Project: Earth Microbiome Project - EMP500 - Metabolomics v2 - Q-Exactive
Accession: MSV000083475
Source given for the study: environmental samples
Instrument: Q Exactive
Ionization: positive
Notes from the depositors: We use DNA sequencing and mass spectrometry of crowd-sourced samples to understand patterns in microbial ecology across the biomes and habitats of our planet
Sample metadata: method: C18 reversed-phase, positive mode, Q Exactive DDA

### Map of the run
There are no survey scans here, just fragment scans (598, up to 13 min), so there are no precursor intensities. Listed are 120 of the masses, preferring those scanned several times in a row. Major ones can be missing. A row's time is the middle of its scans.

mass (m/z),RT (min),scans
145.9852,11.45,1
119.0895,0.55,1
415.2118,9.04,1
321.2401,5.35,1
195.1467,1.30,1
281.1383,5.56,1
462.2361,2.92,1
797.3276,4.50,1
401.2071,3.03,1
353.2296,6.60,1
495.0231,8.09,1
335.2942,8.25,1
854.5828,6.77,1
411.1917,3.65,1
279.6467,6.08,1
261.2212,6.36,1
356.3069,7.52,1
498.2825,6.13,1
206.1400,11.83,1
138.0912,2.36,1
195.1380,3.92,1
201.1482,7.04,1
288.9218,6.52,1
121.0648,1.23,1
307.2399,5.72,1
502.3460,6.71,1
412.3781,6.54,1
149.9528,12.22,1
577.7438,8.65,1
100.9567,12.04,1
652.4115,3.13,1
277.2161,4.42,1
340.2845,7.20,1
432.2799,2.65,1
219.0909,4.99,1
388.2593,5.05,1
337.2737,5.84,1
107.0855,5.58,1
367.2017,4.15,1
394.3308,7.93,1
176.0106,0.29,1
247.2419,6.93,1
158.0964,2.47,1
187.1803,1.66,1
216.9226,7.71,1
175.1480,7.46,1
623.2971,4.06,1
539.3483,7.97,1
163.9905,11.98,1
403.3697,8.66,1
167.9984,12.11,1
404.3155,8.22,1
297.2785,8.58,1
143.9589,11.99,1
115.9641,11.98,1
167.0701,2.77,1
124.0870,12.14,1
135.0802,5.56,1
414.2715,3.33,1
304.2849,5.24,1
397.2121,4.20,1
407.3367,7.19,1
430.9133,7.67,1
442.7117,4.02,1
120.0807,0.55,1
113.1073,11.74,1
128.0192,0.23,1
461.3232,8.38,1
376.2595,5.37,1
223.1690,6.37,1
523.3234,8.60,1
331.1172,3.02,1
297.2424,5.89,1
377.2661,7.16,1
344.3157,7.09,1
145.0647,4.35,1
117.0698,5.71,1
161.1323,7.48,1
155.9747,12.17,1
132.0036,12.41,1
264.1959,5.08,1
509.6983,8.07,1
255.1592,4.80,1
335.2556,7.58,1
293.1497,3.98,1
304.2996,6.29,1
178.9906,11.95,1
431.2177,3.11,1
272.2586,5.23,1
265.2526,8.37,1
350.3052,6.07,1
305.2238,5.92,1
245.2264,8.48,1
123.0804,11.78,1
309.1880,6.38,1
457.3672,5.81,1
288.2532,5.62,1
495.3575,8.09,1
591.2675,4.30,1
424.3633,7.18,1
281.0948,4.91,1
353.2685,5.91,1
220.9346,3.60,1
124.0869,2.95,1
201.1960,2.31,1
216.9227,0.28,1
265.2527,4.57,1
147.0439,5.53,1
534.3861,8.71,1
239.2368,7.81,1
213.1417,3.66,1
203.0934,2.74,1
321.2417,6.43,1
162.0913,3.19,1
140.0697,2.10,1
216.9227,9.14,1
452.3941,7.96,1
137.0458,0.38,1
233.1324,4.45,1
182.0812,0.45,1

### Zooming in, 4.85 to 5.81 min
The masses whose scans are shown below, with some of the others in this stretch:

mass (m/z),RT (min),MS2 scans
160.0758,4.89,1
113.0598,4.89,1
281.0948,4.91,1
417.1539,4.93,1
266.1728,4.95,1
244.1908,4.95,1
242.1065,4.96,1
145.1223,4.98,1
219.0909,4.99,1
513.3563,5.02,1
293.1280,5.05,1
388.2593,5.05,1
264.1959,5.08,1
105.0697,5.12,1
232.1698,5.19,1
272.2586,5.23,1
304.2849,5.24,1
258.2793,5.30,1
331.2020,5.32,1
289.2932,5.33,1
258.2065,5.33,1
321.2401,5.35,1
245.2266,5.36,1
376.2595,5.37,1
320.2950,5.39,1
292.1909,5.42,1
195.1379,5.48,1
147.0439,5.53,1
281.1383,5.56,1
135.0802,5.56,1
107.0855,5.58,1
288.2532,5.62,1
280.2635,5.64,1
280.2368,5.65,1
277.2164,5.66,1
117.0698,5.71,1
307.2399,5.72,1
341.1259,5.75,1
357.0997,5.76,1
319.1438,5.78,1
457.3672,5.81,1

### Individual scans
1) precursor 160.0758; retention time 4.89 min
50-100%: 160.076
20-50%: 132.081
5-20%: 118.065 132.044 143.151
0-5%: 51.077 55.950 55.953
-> Ion formula C10H10NO+; adduct and structure open. Confidence 1.00.
Assigned peaks: 118.065: C8H8N+ loss of C2H2O | 132.044: C8H6NO+ loss of C2H4 | 132.081: C9H10N+ loss of CO | 160.076: C10H10NO+ precursor

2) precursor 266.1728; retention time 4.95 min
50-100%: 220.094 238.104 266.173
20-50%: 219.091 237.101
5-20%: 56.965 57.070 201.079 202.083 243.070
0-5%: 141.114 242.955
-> Ion formula C13H25NNaO3+; adduct and structure open. This ion alone may not settle the call. Some main peaks are unassigned, so the spectrum may be mixed.

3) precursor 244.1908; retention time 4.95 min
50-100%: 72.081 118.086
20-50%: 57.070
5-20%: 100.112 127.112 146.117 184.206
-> C13H26NO3+; most likely C13H25NO3 as [M+H]+. No structure assigned. Confidence 0.99. Likely class: Carboxylic acids and derivatives.
Assigned peaks: 57.070: C4H9+ | 72.081: C4H10N+ | 100.112: C6H14N+ | 118.086: C5H12NO2+ | 127.112: C8H15O+ | 146.117: C7H16NO2+ loss of C6H10O
Candidates for C13H25NO3 [M+H]+, with the chance of each: 2-(octanoylamino)pentanoic acid, CCCCCCCC(=O)NC(CCC)C(=O)O (43%) | Val-C8:0, CCCCCCCC(=O)NC(C(=O)O)C(C)C (11%) | none of these (46%)

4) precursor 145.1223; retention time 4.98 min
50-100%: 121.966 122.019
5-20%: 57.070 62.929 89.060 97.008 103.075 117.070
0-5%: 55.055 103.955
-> Ion formula C8H17O2+; adduct and structure open. Some main peaks are unassigned, so the spectrum may be mixed.

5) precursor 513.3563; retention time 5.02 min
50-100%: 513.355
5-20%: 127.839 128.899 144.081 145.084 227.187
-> Tentative composition C30H50NaO5+. This ion alone may not settle the call.

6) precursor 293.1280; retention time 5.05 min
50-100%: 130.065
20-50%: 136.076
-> C18H17N2O2+; most likely C18H16N2O2 as [M+H]+. No structure assigned. Confidence 0.72.
Assigned peaks: 130.065: C9H8N+ | 136.076: C8H10NO+
Candidates for C18H16N2O2 [M+H]+, with the chance of each: N-(4-acetylphenyl)-2-(1H-indol-3-yl)acetamide, CC(=O)c1ccc(NC(=O)Cc2c[nH]c3ccccc23)cc1 (16%) | none of these (84%)

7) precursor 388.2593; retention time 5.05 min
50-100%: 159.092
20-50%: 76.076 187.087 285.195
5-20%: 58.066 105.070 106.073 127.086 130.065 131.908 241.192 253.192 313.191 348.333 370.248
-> C22H34N3O3+; most likely C22H33N3O3 as [M+H]+. No structure assigned. Confidence 0.99.
Assigned peaks: 58.066: C3H8N+ | 76.076: C3H10NO+ | 105.070: C8H9+ | 127.086: C6H11N2O+ | 130.065: C9H8N+ | 159.092: C10H11N2+ | 187.087: C11H11N2O+ | 241.192: C13H25N2O2+ | 285.195: C18H25N2O+ | 313.191: C19H25N2O2+ loss of C3H9NO | 370.248: C22H32N3O2+ loss of H2O

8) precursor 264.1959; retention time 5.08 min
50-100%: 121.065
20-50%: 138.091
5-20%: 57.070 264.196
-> C16H25NO2, [M+H]+, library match (level 2). SMILES CCCCCCCC(=O)NCCc1ccc(O)cc1.
Assigned peaks: 57.070: C4H9+ (*CCCC) | 121.065: C8H9O+ | 138.091: C8H12NO+ | 264.196: C16H26NO2+ precursor

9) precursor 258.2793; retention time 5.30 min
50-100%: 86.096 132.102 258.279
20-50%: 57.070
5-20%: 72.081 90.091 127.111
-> Ion formula C16H36NO+; adduct and structure open. Confidence 1.00.
Assigned peaks: 57.070: C4H9+ | 72.081: C4H10N+ | 86.096: C5H12N+ | 90.091: C4H12NO+ | 127.111: C8H15O+ | 258.279: C16H36NO+ precursor

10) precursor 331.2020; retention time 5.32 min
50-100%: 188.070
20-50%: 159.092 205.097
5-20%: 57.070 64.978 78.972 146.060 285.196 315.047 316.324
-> Level 2: Trp-C8:0 | C19H26N2O3 | [M+H]+ | c12ccccc1c(CC(NC(=O)CCCCCCC)C(=O)O)c[nH]2.
Assigned peaks: 146.060: C9H8NO+ | 159.092: C10H11N2+ tryptophan immonium | 188.070: C11H10NO2+ (*C(Cc1c[nH]c2ccccc12)C(=O)O) | 205.097: C11H13N2O2+ (*NC(Cc1c[nH]c2ccccc12)C(=O)O) | 285.196: C18H25N2O+ loss of CH2O2

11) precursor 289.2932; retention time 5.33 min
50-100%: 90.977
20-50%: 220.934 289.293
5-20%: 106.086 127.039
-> Tentative composition C17H38NO2+. What was isolated is the M+1 isotope of that ion.

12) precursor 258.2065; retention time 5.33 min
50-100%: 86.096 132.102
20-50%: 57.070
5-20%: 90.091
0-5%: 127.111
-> [M+H]+, C14H27NO3, CCCCCCCC(=O)NC(CC(C)C)C(=O)O, Leu-C8:0 [level 2] No standard was run, so an isomer is possible.
Assigned peaks: 57.070: C4H9+ | 86.096: C5H12N+ | 127.111: C8H15O+ | 132.102: C6H14NO2+

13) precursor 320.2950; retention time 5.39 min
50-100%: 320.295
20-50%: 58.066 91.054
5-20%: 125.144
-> Ion formula C21H38NO+; adduct and structure open. Confidence 0.93.
Assigned peaks: 58.066: C3H8N+ | 91.054: C7H7+ | 320.295: C21H38NO+ precursor

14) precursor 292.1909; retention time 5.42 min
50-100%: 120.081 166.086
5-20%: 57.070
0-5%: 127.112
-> Neutral formula C17H25NO3 ([M+H]+); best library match Phe-C8:0, SMILES CCCCCCCC(=O)NC(Cc1ccccc1)C(=O)O.
Assigned peaks: 57.070: C4H9+ (*CCCC) | 120.081: C8H10N+ phenylalanine immonium | 127.112: C8H15O+ (*C(=O)CCCCCCC) | 166.086: C9H12NO2+ (*NC(Cc1ccccc1)C(=O)O)

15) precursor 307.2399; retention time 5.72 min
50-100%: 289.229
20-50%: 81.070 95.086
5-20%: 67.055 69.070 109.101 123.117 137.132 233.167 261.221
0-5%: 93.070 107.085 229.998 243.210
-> Losses from the precursor: H2O to 289.229. Fragments with one fitting formula: 137.132 C10H17+, 123.117 C9H15+, 109.101 C8H13+, 95.086 C7H11+, 81.070 C6H9+, 69.070 C5H9+, 67.055 C5H7+. Ranked ion formulas (unconfirmed): C17H36ClO2+, score 0.11.

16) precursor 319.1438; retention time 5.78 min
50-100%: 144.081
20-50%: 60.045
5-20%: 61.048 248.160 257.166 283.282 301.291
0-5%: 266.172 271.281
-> Ranked ion formulas (unconfirmed): C20H19N2O2+, score 0.61. The first would be C20H18N2O2 as [M+H]+. Assuming C20H19N2O2+: assigned ions: 144.081 C10H10N+, 60.045 C2H6NO+.

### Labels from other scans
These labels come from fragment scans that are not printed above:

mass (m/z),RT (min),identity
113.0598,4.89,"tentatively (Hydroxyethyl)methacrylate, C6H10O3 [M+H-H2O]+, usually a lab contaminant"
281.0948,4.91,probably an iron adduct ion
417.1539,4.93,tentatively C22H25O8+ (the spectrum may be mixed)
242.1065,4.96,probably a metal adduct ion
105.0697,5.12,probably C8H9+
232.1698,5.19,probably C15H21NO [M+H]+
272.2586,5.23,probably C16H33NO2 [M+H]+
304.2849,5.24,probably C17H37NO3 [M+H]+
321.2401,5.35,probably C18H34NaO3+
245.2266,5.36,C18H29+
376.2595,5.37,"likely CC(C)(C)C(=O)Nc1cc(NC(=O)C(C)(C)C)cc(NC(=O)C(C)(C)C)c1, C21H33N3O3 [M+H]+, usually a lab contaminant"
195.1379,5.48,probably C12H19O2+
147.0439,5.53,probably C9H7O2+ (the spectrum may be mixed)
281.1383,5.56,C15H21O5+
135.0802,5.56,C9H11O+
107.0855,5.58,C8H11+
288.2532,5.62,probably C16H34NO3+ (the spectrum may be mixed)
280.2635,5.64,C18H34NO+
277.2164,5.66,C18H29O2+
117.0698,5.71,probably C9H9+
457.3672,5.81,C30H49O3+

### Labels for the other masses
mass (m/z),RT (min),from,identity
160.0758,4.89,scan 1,C10H10NO+
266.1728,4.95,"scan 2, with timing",probably [M+Na]+ of the molecule that gives 244.1908 (C13H25NO3)
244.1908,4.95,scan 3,probably C13H25NO3 [M+H]+
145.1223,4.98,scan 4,probably C8H17O2+ (the spectrum may be mixed)
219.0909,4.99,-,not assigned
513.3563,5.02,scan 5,tentatively C30H50NaO5+
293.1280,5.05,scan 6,probably C18H16N2O2 [M+H]+
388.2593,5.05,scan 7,probably C22H33N3O3 [M+H]+
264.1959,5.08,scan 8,"putatively CCCCCCCC(=O)NCCc1ccc(O)cc1, C16H25NO2 [M+H]+"
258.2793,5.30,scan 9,C16H36NO+
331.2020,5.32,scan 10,"putatively Trp-C8:0, C19H26N2O3 [M+H]+"
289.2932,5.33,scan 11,perhaps an isotope peak of C17H38NO2+
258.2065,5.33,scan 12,"putatively Leu-C8:0 or an isomer, C14H27NO3 [M+H]+"
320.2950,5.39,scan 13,C21H38NO+
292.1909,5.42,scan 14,"putatively Phe-C8:0, C17H25NO3 [M+H]+"
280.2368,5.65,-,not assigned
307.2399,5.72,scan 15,not assigned
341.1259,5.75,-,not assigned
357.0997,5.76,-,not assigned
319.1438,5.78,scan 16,not assigned

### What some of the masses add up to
- At 4.95 min, 2 masses probably come from one molecule, C13H25NO3: 244.1908 [M+H]+ and 266.1728 [M+Na]+.